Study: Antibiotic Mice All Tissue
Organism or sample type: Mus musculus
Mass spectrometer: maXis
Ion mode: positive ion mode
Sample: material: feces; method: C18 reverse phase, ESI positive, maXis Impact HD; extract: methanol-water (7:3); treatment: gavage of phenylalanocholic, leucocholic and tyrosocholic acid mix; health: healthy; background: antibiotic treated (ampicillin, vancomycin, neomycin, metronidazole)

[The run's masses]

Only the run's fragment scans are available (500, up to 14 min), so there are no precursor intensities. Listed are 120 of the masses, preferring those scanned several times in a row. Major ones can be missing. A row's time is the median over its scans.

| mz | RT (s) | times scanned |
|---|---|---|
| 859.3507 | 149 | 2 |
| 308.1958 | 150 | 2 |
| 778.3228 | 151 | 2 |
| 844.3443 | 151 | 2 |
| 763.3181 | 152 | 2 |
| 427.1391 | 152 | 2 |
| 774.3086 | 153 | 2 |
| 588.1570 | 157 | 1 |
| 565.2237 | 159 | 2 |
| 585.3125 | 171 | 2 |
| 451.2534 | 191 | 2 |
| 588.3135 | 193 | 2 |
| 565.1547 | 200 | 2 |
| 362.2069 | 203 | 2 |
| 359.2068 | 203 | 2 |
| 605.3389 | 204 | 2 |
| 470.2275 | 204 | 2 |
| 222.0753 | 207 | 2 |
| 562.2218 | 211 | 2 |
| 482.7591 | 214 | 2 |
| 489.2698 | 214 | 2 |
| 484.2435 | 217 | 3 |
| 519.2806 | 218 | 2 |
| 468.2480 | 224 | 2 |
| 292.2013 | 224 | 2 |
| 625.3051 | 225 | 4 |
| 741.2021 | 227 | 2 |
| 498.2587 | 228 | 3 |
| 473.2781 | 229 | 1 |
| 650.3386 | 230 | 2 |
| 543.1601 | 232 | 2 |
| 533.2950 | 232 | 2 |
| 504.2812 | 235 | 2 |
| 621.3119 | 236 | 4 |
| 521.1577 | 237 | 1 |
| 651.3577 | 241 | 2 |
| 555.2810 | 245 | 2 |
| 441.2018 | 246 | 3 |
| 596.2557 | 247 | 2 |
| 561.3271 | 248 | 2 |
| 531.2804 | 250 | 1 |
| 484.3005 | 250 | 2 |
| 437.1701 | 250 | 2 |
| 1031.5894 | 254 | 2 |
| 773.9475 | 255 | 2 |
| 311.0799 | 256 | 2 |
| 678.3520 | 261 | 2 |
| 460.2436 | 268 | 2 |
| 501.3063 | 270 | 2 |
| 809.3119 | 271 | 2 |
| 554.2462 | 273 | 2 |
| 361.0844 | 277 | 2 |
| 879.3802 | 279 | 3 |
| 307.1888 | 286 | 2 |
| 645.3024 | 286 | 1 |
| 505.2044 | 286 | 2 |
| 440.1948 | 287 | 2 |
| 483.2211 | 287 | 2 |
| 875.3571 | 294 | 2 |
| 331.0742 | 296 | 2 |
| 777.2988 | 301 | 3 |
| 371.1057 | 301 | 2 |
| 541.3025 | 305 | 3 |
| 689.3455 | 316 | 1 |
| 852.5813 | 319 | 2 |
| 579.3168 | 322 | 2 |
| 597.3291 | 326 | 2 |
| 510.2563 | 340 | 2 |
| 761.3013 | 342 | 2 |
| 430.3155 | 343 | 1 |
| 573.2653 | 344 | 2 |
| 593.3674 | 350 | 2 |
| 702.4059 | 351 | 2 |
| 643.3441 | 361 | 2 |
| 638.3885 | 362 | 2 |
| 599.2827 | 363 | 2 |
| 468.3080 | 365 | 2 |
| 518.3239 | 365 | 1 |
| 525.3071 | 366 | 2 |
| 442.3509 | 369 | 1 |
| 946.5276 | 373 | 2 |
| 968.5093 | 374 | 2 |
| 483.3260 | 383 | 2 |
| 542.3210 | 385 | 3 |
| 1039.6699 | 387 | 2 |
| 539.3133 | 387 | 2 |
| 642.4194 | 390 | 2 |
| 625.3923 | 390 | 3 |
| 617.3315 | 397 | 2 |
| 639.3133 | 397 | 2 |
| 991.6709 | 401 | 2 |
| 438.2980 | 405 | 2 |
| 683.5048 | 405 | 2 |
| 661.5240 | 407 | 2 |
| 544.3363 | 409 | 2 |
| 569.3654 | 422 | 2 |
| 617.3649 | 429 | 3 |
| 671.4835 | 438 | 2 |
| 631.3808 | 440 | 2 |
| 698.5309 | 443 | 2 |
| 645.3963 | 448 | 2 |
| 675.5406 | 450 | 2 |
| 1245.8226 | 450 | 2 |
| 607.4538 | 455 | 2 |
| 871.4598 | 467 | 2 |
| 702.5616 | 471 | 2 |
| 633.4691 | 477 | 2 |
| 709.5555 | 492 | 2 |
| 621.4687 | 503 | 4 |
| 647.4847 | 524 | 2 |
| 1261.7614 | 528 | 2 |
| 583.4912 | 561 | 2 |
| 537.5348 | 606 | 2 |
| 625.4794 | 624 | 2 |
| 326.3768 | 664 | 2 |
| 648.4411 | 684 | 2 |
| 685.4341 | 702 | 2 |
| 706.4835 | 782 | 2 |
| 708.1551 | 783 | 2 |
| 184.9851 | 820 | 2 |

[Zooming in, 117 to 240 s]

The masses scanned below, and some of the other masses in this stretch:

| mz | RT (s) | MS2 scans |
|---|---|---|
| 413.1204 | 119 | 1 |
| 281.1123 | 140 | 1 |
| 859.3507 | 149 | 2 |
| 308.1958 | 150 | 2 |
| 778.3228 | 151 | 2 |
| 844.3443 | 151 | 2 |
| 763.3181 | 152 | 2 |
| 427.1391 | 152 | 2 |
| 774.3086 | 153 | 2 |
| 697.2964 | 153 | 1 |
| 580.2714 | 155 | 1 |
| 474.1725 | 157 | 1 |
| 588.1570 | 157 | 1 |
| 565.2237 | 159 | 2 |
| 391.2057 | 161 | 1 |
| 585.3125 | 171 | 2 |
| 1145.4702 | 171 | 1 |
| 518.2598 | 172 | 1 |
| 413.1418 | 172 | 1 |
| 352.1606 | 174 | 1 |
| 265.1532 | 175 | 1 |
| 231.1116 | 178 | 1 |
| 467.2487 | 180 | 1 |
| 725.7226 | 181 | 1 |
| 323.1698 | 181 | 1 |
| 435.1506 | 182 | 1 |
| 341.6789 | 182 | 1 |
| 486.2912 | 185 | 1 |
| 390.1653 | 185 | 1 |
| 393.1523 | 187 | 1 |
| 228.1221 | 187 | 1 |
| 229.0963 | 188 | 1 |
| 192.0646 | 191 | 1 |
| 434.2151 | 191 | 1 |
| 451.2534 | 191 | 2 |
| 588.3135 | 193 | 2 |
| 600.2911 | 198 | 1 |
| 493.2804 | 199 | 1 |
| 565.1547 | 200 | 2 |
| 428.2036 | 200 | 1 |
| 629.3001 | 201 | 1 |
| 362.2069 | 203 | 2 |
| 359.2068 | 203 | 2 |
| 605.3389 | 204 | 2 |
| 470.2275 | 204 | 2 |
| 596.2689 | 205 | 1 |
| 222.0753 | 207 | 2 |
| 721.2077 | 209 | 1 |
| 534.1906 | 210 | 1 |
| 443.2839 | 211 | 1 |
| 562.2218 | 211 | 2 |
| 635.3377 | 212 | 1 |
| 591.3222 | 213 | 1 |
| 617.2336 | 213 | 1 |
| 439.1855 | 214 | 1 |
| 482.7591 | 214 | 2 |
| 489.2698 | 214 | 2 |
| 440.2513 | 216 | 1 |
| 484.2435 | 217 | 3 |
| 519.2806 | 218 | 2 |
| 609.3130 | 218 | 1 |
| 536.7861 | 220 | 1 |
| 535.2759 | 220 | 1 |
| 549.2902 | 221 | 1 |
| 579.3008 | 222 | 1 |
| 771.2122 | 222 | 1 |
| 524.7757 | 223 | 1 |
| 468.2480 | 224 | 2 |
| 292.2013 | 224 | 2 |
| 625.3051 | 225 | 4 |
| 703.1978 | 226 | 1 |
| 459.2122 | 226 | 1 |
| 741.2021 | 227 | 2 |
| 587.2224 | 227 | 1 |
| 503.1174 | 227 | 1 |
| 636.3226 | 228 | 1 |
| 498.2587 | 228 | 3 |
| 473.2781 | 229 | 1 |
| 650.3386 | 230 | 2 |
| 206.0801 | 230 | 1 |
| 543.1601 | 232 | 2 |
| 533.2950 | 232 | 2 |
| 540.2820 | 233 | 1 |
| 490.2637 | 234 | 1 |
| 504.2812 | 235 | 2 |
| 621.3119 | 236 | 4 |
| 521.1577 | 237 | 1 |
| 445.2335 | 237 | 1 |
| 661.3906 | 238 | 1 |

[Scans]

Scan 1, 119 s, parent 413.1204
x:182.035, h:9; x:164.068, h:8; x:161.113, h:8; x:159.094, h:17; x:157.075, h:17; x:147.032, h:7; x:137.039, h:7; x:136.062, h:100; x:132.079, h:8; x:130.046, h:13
By mass alone: 157.075 C10H9N2+.

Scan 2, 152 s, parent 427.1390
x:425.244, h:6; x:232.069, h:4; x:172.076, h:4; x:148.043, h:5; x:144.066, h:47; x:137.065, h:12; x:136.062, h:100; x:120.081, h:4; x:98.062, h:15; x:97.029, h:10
Ion C16H23N6O6S+, likely [M+H]+ of C16H22N6O6S; structure open. Likely class: 5'-deoxyribonucleosides.
Peak formulas, by exact mass:
148.043: C5H10NO2S+
144.066: C6H10NO3+
136.062: C5H6N5+
97.029: C5H5O2+
Chance of each structure for C16H22N6O6S [M+H]+:
CC(=O)NC(CCSCC1OC(n2cnc3c(N)ncnc32)C(O)C1O)C(=O)O (in silico): 0.21
something else: 0.79

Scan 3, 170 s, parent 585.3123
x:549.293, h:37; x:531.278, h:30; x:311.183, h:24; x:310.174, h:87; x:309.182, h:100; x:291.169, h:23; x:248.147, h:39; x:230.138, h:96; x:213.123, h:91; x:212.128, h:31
Ion C27H45N4O10+, likely [M+H]+ of C27H44N4O10; structure open. Likely class: Carboxylic acids and derivatives.
Peak formulas, by exact mass:
549.293: C27H41N4O8+ (2 H2O lost)
310.174: C15H24N3O4+
309.182: C16H25N2O4+
291.169: C16H23N2O3+
230.138: C11H20NO4+
213.123: C10H17N2O3+
212.128: C11H18NO3+
Chance of each structure for C27H44N4O10 [M+H]+:
CC(C)CC(NCC(=O)C(O)C(O)C(O)CO)C(=O)N1CCCC1C(=O)N1CCCC1C(=O)N1CCCC1C(=O)O (in silico): 0.15
CCC(C)C(NCC(=O)C(O)C(O)C(O)CO)C(=O)N1CCCC1C(=O)N1CCCC1C(=O)N1CCCC1C(=O)O (in silico): 0.05
something else: 0.80

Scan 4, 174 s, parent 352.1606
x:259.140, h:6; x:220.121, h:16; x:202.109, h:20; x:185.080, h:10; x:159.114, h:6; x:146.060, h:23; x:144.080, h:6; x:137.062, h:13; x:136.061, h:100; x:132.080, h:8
Ion C15H22N5O5+, likely [M+H]+ of C15H21N5O5; structure open.
Peak formulas, by exact mass:
259.140: C10H19N4O4+ (C5H3NO lost)
220.121: C12H16N2O2+•
146.060: C9H8NO+
144.080: C10H10N+
136.061: C5H6N5+
132.080: C9H10N+
Chance of each structure for C15H21N5O5 [M+H]+:
N-2-Hydroxycyclopentyladenosine, OCC1OC(n2cnc3c(NC4CCCC4O)ncnc32)C(O)C1O: 0.09
CC(=CCNc1ncnc2[nH]cnc12)COC1OC(CO)C(O)C1O: 0.05
something else: 0.86

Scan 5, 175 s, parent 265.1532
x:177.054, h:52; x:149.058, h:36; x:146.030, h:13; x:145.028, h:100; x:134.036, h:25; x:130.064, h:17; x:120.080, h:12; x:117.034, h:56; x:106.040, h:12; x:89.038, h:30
Formula C14H20N2O3, ion [M+H]+. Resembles Feruloylputrescine (COc1cc(C=CC(=O)NCCCCN)ccc1O) but not peak for peak; possibly an isomer. Compound class: Phenylpropanoids and polyketides > Cinnamic acids and derivatives.
Peak formulas, by exact mass:
177.054: C10H9O3+ (C4H12N2 lost)
145.028: C9H5O2+
134.036: C8H6O2+•
117.034: C8H5O+
106.040: C7H6O+•
89.038: C7H5+

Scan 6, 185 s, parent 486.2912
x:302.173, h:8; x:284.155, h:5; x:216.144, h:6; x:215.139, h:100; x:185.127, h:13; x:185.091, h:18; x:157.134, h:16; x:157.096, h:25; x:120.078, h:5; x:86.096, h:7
Ion C22H40N5O7+, likely [M+H]+ of C22H39N5O7; structure open. Likely class: Polypeptides.
Peak formulas, by exact mass:
284.155: C8H22N5O6+
215.139: C10H19N2O3+
185.091: C8H13N2O3+
157.134: C8H17N2O+
86.096: C5H12N+
Chance of each structure for C22H39N5O7 [M+H]+:
CC(C)CC(N)C(=O)NC(C)C(=O)NC(CO)C(=O)N1CCCC1C(=O)NC(C(=O)O)C(C)C (in silico): 0.09
CC(C)CC(NC(=O)C(C)N)C(=O)NC(CO)C(=O)N1CCCC1C(=O)NC(C(=O)O)C(C)C (in silico): 0.03
something else: 0.88

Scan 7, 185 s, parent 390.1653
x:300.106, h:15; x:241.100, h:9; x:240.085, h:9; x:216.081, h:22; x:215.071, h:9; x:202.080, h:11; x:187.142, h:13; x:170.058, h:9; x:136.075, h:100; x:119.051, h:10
Unassigned.

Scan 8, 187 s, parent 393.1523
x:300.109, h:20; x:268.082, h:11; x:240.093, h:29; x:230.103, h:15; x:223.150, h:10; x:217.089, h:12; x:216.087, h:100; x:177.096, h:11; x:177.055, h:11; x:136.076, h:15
No annotation.

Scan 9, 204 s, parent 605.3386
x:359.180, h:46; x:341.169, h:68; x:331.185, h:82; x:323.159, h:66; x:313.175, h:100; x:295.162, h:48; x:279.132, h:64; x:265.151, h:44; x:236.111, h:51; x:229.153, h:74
Ion C27H49N4O11+, likely [M+H]+ of C27H48N4O11; structure open. Likely class: Carboxylic acids and derivatives.
Peak formulas, by exact mass:
359.180: C16H27N2O7+
341.169: C16H25N2O6+
331.185: C15H27N2O6+
323.159: C16H23N2O5+
313.175: C15H25N2O5+
295.162: C10H23N4O6+
279.132: C14H19N2O4+
265.151: C9H21N4O5+
229.153: C11H21N2O3+

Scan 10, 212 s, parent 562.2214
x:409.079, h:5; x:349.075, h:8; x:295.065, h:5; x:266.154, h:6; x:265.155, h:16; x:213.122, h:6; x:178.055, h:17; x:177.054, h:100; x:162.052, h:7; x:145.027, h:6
Ion C27H36N3O8S+, likely [M+H]+ of C27H35N3O8S; structure open. Likely class: Cinnamic acids and derivatives.
Peak formulas, by exact mass:
349.075: C17H17O6S+
265.155: C14H21N2O3+
213.122: C10H17N2O3+
177.054: C10H9O3+
Chance of each structure for C27H35N3O8S [M+H]+:
COc1cc(C=CC(=O)NCCCCNC(=O)CC(SCC(N)C(=O)O)c2ccc(O)c(OC)c2)ccc1O (in silico): 0.17
something else: 0.83

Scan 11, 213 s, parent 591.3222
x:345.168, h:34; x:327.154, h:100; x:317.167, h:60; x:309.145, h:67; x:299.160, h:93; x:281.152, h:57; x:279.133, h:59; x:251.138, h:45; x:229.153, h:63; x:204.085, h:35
Ion C26H47N4O11+, likely [M+H]+ of C26H46N4O11; structure open.
Peak formulas, by exact mass:
327.154: C15H23N2O6+
317.167: C9H25N4O8+
309.145: C15H21N2O5+
299.160: C14H23N2O5+
279.133: C14H19N2O4+
251.138: C13H19N2O3+
229.153: C11H21N2O3+

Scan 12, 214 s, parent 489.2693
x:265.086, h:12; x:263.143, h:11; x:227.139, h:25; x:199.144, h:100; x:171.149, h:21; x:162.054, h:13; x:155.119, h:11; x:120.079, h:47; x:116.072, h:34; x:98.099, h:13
Tentative composition C25H37N4O6+. A better scan would help confirm this.
Peak formulas, by exact mass:
265.086: C17H13O3+
263.143: C19H19O+
227.139: C11H19N2O3+
199.144: C10H19N2O2+
171.149: C9H19N2O+
162.054: C9H8NO2+

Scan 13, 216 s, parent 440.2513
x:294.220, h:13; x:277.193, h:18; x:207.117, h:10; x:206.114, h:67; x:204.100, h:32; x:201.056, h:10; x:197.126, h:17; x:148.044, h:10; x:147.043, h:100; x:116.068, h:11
Ion C25H34N3O4+, likely [M+H]+ of C25H33N3O4; structure open.
Peak formulas, by exact mass:
294.220: C21H28N+
277.193: C21H25+
206.114: C7H16N3O4+
204.100: C12H14NO2+
147.043: C9H7O2+
Chance of each structure for C25H33N3O4 [M+H]+:
O=C(C=Cc1ccc(O)cc1)NCCCCNCCCNC(=O)CCc1ccc(O)cc1 (in silico): 0.19
something else: 0.81

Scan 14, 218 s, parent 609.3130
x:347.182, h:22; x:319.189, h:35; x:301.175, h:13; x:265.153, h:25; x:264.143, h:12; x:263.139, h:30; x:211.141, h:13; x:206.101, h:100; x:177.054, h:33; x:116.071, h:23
By mass alone: 116.071 C5H10NO2+.

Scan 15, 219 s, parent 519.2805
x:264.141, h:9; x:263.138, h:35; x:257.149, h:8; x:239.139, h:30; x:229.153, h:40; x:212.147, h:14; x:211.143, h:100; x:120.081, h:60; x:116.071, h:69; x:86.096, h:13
Ion formula C26H39N4O7+; adduct and structure open. Likely class: Carboxylic acids and derivatives.
Peak formulas, by exact mass:
263.138: C14H19N2O3+
257.149: C12H21N2O4+
239.139: C12H19N2O3+
229.153: C11H21N2O3+
211.143: C11H19N2O2+
120.081: C8H10N+
116.071: C5H10NO2+
86.096: C5H12N+

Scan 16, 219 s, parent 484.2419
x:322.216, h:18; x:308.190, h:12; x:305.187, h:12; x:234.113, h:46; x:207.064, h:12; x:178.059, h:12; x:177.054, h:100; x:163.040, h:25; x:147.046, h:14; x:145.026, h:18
Ion C26H34N3O6+, likely [M+H]+ of C26H33N3O6; structure open.
Peak formulas, by exact mass:
322.216: C22H28NO+
305.187: C17H25N2O3+
234.113: C13H16NO3+
207.064: C11H11O4+
177.054: C10H9O3+

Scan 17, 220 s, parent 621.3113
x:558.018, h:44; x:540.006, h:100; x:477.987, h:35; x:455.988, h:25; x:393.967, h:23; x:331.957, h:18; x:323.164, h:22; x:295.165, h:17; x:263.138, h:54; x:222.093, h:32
No confident match or formula.

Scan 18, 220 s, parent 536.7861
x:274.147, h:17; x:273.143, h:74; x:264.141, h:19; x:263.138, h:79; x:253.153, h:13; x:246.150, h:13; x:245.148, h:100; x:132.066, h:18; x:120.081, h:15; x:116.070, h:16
By mass alone: 132.066 C5H10NO3+, 120.081 C8H10N+, 116.070 C5H10NO2+. Often a marker: 120.081 (phenylalanine immonium); isomers are possible.

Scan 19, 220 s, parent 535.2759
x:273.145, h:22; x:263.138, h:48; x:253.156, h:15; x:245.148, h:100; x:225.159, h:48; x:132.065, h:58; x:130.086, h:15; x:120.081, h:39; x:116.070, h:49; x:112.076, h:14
Ion formula C26H39N4O8+; adduct and structure open. Likely class: Polypeptides.
Peak formulas, by exact mass:
273.145: C12H21N2O5+
263.138: C14H19N2O3+
245.148: C11H21N2O4+
225.159: C12H21N2O2+
132.065: C5H10NO3+
130.086: C6H12NO2+
120.081: C8H10N+
116.070: C5H10NO2+
112.076: C6H10NO+

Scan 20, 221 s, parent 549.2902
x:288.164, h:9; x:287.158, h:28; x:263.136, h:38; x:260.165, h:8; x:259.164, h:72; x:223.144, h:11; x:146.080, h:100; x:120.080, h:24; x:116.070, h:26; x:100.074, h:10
Tentative composition C27H41N4O8+.
Peak formulas, by exact mass:
260.165: C16H22NO2+
259.164: C12H23N2O4+
223.144: C12H19N2O2+
120.080: C8H10N+
116.070: C5H10NO2+

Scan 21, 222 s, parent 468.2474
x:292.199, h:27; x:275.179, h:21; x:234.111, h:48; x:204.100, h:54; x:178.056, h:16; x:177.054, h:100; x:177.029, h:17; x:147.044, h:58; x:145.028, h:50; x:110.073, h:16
Tentatively COc1cc(C=CC(=O)NCCCCNCCCNC(=O)C=Cc2ccc(O)cc2)ccc1O or a related isomer (C26H33N3O5, [M+H]+).
Peak formulas, by exact mass:
275.179: C21H23+
234.111: C13H16NO3+
177.054: C10H9O3+
177.029: C8H5N2O3+
147.044: C9H7O2+
145.028: C9H5O2+
Chance of each structure for C26H33N3O5 [M+H]+:
COc1cc(C=CC(=O)NCCCCNCCCNC(=O)C=Cc2ccc(O)cc2)ccc1O: 0.06
COc1cc(C=CC(=O)NCCCNCCCCNC(=O)C=Cc2ccc(O)cc2)ccc1O: 0.05
COc1cc(C=CC(=O)N(CCCCN)CCCNC(=O)C=Cc2ccc(O)cc2)ccc1O: 0.04
COc1cc(C=CC(=O)N(CCCN)CCCCNC(=O)C=Cc2ccc(O)cc2)ccc1O: 0.04
COc1cc(C=CC(=O)NCCCN(CCCCN)C(=O)C=Cc2ccc(O)cc2)ccc1O: 0.03
something else: 0.78

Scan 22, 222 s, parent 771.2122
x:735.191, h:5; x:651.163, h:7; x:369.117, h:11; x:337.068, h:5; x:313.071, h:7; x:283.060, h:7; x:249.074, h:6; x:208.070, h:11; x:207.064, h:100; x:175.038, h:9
Ion formula C37H39O18+; adduct and structure open.
Peak formulas, by exact mass:
735.191: C37H35O16+ (2 H2O lost)
369.117: C17H21O9+
337.068: C19H13O6+
313.071: C17H13O6+
283.060: C16H11O5+
249.074: C13H13O5+
207.064: C11H11O4+
175.038: C10H7O3+

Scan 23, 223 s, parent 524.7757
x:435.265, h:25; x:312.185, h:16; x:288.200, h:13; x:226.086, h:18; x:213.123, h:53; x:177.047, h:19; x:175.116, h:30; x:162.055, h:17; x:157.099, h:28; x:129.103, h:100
By mass alone: 129.103 C6H13N2O+.

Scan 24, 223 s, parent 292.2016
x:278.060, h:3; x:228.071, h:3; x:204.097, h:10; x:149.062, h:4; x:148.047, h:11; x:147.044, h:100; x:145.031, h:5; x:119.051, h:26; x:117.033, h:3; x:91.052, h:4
Tentative composition C16H26N3O2+. Possibly formed in the source.
Peak formulas, by exact mass:
147.044: C9H7O2+

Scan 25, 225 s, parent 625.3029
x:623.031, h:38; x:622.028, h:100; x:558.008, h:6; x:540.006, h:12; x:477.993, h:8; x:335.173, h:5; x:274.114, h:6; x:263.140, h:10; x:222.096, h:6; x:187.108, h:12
Ion C29H45N4O11+, likely [M+H]+ of C29H44N4O11; structure open. Some main peaks are unassigned, so the spectrum may be mixed.

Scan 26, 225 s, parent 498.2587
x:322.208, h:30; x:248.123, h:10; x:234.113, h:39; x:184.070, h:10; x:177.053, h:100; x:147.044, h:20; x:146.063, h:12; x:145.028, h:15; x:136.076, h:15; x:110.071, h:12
[M+H]+ of C27H35N3O6; best candidate, uncertain: Di-feruloyl-spermidine, COc1cc(C=CC(=O)NCCCCNCCCNC(=O)C=Cc2ccc(O)c(OC)c2)ccc1O.
Peak formulas, by exact mass:
248.123: C9H18N3O5+
234.113: C13H16NO3+
184.070: C7H10N3O3+
177.053: C8H7N3O2+•
147.044: C9H7O2+
145.028: C9H5O2+
136.076: C8H10NO+
110.071: C5H8N3+
Chance of each structure for C27H35N3O6 [M+H]+:
Di-feruloyl-spermidine, COc1cc(C=CC(=O)NCCCCNCCCNC(=O)C=Cc2ccc(O)c(OC)c2)ccc1O: 0.55
COc1cc(C=CC(=O)NCCCCN(CCCN)C(=O)C=Cc2ccc(O)c(OC)c2)ccc1O: 0.10
COc1cc(C=CC(=O)NCCCN(CCCCN)C(=O)C=Cc2ccc(O)c(OC)c2)ccc1O: 0.09
COc1cc(C=CC(=O)N(CCCCNCCCN)C(=O)C=Cc2ccc(O)c(OC)c2)ccc1O: 0.08
something else: 0.18

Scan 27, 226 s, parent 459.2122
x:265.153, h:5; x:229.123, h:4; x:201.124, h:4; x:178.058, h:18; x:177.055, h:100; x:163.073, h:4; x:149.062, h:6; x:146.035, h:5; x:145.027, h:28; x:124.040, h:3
Tentative composition C24H31N2O7+.
Peak formulas, by exact mass:
265.153: C14H21N2O3+
177.055: C10H9O3+
145.027: C9H5O2+

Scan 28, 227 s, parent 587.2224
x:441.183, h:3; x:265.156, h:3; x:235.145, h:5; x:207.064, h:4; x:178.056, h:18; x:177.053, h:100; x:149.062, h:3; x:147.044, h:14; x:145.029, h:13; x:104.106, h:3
Ion C29H35N2O11+, likely [M+H]+ of C29H34N2O11; structure open.
Peak formulas, by exact mass:
235.145: C13H19N2O2+
177.053: C10H9O3+
147.044: C9H7O2+
145.029: C9H5O2+

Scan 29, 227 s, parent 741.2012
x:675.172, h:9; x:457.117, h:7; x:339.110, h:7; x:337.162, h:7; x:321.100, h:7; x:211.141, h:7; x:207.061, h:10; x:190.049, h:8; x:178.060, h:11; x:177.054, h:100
Ion C36H37O17+, likely [M+H]+ of C36H36O17; structure open.
Peak formulas, by exact mass:
675.172: C35H31O14+
457.117: C16H25O15+
337.162: C18H25O6+
321.100: C9H21O12+
177.054: C10H9O3+

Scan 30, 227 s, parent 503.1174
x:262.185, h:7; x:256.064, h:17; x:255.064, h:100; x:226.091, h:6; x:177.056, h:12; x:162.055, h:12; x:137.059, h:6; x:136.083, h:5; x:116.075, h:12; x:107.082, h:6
Ion C24H23O12+, likely [M+H]+ of C24H22O12; structure open.
Peak formulas, by exact mass:
255.064: C15H11O4+
137.059: C8H9O2+

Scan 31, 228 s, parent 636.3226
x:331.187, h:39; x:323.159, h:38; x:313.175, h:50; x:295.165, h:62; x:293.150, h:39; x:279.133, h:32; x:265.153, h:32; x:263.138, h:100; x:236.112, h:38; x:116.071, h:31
By mass alone: 116.071 C5H10NO2+.

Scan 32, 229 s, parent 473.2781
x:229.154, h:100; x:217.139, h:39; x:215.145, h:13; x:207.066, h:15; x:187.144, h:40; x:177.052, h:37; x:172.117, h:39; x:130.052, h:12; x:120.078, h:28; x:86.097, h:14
By mass alone: 86.097 C5H12N+.

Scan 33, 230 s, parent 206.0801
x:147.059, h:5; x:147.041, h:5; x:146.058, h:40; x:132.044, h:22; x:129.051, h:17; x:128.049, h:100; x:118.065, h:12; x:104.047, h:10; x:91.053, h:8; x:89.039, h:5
Tentative composition C11H12NO3+. The call may need more than this one scan.
Peak formulas, by exact mass:
132.044: C8H6NO+ (C3H6O2 lost)
128.049: C9H6N+ (C2H6O3 lost)
118.065: C8H8N+ (C3H4O3 lost)
91.053: C7H7+
89.039: C7H5+
Chance of each structure for C11H11NO3 [M+H]+:
Methyl oxindole-3-acetate, COC(=O)CC1C(=O)Nc2ccccc21: 0.42
2-(4-oxo-2,3-dihydro-1H-quinolin-2-yl)acetic acid, O=C(O)CC1CC(=O)c2ccccc2N1: 0.03
something else: 0.55

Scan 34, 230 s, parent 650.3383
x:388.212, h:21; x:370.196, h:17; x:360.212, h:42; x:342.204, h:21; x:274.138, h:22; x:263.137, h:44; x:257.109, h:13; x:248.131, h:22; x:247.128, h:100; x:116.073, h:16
Ion C31H48N5O10+, likely [M+H]+ of C31H47N5O10; structure open. Likely class: Carboxylic acids and derivatives.
Peak formulas, by exact mass:
388.212: C22H30NO5+
370.196: C17H28N3O6+
360.212: C16H30N3O6+
274.138: C11H20N3O5+
257.109: C6H17N4O7+
247.128: C10H19N2O5+

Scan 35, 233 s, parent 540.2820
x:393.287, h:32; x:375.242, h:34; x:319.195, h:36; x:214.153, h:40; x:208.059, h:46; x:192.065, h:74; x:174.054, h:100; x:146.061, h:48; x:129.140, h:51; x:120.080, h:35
Not annotated.

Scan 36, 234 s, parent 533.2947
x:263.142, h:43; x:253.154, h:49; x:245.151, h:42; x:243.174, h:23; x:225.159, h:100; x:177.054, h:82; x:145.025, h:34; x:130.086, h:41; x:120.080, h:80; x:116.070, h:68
Tentative composition C27H41N4O7+.
Peak formulas, by exact mass:
263.142: C19H19O+
253.154: C13H21N2O3+
245.151: C11H21N2O4+
243.174: C17H23O+
225.159: C12H21N2O2+
177.054: C10H9O3+
130.086: C6H12NO2+
120.080: C8H10N+
116.070: C5H10NO2+

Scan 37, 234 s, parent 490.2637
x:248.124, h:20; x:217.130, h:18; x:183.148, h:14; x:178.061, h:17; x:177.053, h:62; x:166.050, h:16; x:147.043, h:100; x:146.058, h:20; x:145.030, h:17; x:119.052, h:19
Ion C24H36N5O6+, likely [M+H]+ of C24H35N5O6; structure open. A better scan would help confirm this.
Peak formulas, by exact mass:
248.124: C9H18N3O5+
178.061: C8H8N3O2+
177.053: C8H7N3O2+•
166.050: C8H8NO3+
147.043: C9H7O2+

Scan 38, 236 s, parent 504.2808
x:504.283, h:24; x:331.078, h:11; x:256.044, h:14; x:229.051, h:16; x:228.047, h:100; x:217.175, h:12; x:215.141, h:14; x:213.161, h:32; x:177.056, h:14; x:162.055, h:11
Tentative composition C25H38N5O6+. The call may need more than this one scan.
Peak formulas, by exact mass:
504.283: precursor
331.078: C15H13N3O6+•
256.044: C8H8N4O6+•
228.047: C7H8N4O5+•
177.056: C13H7N+•
162.055: C9H8NO2+

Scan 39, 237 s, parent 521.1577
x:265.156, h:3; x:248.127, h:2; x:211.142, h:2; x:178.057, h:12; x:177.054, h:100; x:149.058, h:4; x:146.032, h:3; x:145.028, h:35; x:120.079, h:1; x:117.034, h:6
Ion formula C24H29N2O9S+; adduct and structure open. Likely class: Cinnamic acids and derivatives.
Peak formulas, by exact mass:
177.054: C10H9O3+
149.058: C9H9O2+
145.028: C9H5O2+
117.034: C8H5O+

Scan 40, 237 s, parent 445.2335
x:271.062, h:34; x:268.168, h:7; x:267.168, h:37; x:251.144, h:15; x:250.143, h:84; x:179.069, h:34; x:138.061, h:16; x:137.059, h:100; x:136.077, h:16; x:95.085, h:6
[M+H]+ of C24H32N2O6; best candidate, uncertain: JBIR-94, COc1cc(CCC(=O)NCCCCNC(=O)CCc2ccc(O)c(OC)c2)ccc1O. Likely class: Phenols.
Peak formulas, by exact mass:
268.168: C18H22NO+
267.168: C14H23N2O3+
250.143: C14H20NO3+
179.069: C10H11O3+
137.059: C8H9O2+
95.085: C7H11+
Chance of each structure for C24H32N2O6 [M+H]+:
JBIR-94, COc1cc(CCC(=O)NCCCCNC(=O)CCc2ccc(O)c(OC)c2)ccc1O: 0.56
COc1ccc(CCC(=O)NCCCCNC(=O)CCc2ccc(OC)c(O)c2)cc1O (in silico): 0.03
something else: 0.41

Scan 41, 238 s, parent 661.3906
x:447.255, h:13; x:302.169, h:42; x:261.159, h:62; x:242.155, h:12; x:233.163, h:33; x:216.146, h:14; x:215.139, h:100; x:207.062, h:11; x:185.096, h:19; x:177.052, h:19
Ion C33H53N6O8+, likely [M+H]+ of C33H52N6O8; structure open. Likely class: Polypeptides.
Peak formulas, by exact mass:
447.255: C18H35N6O7+
302.169: C13H24N3O5+
261.159: C15H21N2O2+
242.155: C16H20NO+
233.163: C14H21N2O+
216.146: C8H18N5O2+
215.139: C10H19N2O3+
185.096: C13H13O+
177.052: C6H5N6O+
Chance of each structure for C33H52N6O8 [M+H]+:
CC(C)CC(NC(=O)C(N)Cc1ccccc1)C(=O)NC(C(=O)NC(CO)C(=O)N1CCCC1C(=O)NC(C(=O)O)C(C)C)C(C)C (in silico): 0.09
CCC(C)C(NC(=O)C(N)Cc1ccccc1)C(=O)NC(C(=O)NC(CO)C(=O)N1CCCC1C(=O)NC(C(=O)O)C(C)C)C(C)C (in silico): 0.05
something else: 0.86

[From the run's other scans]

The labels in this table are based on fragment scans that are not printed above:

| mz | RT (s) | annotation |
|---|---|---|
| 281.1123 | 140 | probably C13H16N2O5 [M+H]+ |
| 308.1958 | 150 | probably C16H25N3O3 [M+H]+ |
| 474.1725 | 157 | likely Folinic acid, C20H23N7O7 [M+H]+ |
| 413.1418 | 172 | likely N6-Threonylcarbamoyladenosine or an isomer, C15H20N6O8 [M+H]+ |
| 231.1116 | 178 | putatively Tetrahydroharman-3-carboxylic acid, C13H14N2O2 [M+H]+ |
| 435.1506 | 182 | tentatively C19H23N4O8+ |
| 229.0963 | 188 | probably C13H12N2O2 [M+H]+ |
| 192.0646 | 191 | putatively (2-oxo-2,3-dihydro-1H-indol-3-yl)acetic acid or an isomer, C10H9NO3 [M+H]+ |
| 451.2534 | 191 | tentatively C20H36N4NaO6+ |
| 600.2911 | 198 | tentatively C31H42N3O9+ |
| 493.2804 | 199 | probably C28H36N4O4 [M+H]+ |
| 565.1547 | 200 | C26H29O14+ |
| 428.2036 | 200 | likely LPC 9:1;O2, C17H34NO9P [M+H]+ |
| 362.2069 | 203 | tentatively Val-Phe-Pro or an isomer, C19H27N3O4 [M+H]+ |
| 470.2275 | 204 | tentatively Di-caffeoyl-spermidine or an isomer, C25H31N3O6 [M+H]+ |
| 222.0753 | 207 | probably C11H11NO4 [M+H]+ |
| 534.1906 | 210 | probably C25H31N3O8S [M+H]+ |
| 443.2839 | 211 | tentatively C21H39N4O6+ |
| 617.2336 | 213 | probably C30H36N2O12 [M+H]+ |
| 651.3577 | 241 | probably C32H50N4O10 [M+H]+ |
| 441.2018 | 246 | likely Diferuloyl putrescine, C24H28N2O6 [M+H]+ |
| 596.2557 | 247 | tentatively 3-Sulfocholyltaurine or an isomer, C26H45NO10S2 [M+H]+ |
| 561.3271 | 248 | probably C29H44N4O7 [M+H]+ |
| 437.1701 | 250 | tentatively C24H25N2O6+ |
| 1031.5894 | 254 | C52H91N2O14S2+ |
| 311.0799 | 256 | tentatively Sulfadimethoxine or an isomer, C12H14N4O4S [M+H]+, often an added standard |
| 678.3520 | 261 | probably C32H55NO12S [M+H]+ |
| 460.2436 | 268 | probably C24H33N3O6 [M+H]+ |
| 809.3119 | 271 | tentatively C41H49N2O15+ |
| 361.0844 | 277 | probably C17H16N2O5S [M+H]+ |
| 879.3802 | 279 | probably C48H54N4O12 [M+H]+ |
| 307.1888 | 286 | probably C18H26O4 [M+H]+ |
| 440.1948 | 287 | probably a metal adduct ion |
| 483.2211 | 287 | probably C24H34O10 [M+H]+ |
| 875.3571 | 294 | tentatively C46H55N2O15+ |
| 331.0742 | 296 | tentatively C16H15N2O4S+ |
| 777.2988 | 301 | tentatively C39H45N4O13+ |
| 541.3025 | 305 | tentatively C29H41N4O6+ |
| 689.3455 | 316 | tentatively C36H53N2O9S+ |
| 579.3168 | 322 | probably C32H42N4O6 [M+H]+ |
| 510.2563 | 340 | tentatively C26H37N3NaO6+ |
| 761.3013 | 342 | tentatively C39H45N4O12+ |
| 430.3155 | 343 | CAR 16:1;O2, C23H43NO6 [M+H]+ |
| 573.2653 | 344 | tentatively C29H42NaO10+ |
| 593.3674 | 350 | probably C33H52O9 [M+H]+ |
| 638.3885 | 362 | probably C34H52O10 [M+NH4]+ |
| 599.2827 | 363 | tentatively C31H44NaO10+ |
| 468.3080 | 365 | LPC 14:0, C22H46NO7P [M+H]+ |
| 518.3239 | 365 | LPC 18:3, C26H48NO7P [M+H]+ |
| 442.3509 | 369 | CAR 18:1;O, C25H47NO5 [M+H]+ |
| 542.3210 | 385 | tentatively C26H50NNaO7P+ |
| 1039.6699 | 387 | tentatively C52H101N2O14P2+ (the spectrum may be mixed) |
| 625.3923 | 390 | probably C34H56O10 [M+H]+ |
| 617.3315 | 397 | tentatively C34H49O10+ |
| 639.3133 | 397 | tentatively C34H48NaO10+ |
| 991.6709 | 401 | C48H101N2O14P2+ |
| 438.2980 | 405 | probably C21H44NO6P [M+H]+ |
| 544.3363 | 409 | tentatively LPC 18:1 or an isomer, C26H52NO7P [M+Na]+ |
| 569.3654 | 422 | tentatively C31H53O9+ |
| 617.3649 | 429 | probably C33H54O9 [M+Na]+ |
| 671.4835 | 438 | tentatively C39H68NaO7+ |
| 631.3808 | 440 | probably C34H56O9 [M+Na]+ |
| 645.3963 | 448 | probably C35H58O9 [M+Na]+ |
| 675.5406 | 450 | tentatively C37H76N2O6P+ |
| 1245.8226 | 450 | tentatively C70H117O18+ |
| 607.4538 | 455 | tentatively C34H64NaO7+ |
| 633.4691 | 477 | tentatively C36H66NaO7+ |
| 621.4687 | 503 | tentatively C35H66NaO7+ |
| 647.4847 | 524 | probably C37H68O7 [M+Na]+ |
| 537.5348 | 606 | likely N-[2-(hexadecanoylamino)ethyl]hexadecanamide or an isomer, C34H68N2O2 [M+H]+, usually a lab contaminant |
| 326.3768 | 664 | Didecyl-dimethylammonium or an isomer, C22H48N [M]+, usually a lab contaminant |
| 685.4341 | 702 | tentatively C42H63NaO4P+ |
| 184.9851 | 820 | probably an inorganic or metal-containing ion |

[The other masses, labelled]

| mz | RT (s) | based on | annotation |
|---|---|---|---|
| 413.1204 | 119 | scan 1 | no label |
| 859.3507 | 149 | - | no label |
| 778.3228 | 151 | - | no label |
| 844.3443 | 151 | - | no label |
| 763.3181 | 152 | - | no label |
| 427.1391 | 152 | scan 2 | probably C16H22N6O6S [M+H]+ |
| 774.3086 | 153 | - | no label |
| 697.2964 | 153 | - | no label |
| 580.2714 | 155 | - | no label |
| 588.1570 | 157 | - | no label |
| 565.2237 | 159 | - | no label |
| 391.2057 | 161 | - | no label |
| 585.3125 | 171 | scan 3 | probably C27H44N4O10 [M+H]+ |
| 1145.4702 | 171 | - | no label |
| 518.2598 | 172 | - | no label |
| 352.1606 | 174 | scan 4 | probably C15H21N5O5 [M+H]+ |
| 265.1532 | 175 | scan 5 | tentatively Feruloylputrescine or an isomer, C14H20N2O3 [M+H]+ |
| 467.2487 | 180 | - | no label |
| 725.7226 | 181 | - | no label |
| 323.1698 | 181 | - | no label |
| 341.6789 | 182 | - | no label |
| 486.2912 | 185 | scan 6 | probably C22H39N5O7 [M+H]+ |
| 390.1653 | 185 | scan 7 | no label |
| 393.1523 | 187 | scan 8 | no label |
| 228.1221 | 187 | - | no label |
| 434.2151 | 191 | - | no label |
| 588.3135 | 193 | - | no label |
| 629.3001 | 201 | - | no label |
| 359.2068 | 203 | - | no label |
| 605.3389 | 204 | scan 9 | probably C27H48N4O11 [M+H]+ |
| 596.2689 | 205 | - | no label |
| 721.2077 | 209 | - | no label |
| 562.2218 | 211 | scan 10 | probably C27H35N3O8S [M+H]+ |
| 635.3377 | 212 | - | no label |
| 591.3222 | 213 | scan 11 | probably C26H46N4O11 [M+H]+ |
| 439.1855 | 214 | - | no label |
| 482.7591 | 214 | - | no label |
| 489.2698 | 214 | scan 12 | tentatively C25H37N4O6+ |
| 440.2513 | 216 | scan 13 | probably C25H33N3O4 [M+H]+ |
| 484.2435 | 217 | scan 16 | probably C26H33N3O6 [M+H]+ |
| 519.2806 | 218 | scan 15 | C26H39N4O7+ |
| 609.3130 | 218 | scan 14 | no label |
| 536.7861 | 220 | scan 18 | no label |
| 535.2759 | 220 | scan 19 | C26H39N4O8+ |
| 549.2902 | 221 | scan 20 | tentatively C27H41N4O8+ |
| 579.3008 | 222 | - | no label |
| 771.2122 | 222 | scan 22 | C37H39O18+ |
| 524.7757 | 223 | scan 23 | no label |
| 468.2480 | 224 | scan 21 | tentatively COc1cc(C=CC(=O)NCCCCNCCCNC(=O)C=Cc2ccc(O)cc2)ccc1O or an isomer, C26H33N3O5 [M+H]+ |
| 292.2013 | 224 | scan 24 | tentatively C16H26N3O2+ |
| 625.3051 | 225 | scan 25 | probably C29H44N4O11 [M+H]+ (the spectrum may be mixed) |
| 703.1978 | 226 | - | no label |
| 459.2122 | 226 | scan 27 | tentatively C24H31N2O7+ |
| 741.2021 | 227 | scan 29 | probably C36H36O17 [M+H]+ |
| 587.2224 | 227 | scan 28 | probably C29H34N2O11 [M+H]+ |
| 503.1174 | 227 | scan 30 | probably C24H22O12 [M+H]+ |
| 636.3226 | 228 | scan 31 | no label |
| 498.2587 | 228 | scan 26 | tentatively Di-feruloyl-spermidine, C27H35N3O6 [M+H]+ |
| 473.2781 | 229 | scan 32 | no label |
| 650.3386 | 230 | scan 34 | probably C31H47N5O10 [M+H]+ |
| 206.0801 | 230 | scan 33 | tentatively C11H12NO3+ |
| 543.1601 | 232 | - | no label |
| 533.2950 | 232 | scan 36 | tentatively C27H41N4O7+ |
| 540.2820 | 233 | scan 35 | no label |
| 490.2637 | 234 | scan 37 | probably C24H35N5O6 [M+H]+ |
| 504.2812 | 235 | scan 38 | tentatively C25H38N5O6+ |
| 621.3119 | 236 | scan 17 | no label |
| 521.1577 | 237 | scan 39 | C24H29N2O9S+ |
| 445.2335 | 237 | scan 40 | tentatively JBIR-94, C24H32N2O6 [M+H]+ |
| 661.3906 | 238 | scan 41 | probably C33H52N6O8 [M+H]+ |
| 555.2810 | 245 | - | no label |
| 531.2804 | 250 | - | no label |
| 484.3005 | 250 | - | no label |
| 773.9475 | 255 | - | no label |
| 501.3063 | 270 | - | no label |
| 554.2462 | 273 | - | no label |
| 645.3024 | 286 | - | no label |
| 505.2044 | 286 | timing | probably [M+Na]+ of the molecule that gives 483.2211 (C24H34O10) |
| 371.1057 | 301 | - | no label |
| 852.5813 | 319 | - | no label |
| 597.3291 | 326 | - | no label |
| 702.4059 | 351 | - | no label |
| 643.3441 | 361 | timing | probably [M+Na]+ of the molecule that gives 638.3885 (C34H52O10) |
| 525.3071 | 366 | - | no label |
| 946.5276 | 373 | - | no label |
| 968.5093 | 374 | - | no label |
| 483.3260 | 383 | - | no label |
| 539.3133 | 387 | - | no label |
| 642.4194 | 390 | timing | probably [M+NH4]+ of the molecule that gives 625.3923 (C34H56O10) |
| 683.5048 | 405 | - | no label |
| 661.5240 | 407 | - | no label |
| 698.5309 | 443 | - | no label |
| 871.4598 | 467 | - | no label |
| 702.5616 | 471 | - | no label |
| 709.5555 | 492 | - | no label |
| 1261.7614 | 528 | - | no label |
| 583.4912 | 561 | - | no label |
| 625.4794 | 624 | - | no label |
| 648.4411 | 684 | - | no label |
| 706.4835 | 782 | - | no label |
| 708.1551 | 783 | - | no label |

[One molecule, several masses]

- At 287 s, 2 masses probably come from one molecule, C24H34O10: 483.2211 [M+H]+ and 505.2044 [M+Na]+.
- At 362 s, 2 masses probably come from one molecule, C34H52O10: 638.3885 [M+NH4]+ and 643.3441 [M+Na]+.
- At 390 s, 2 masses probably come from one molecule, C34H56O10: 625.3923 [M+H]+ and 642.4194 [M+NH4]+.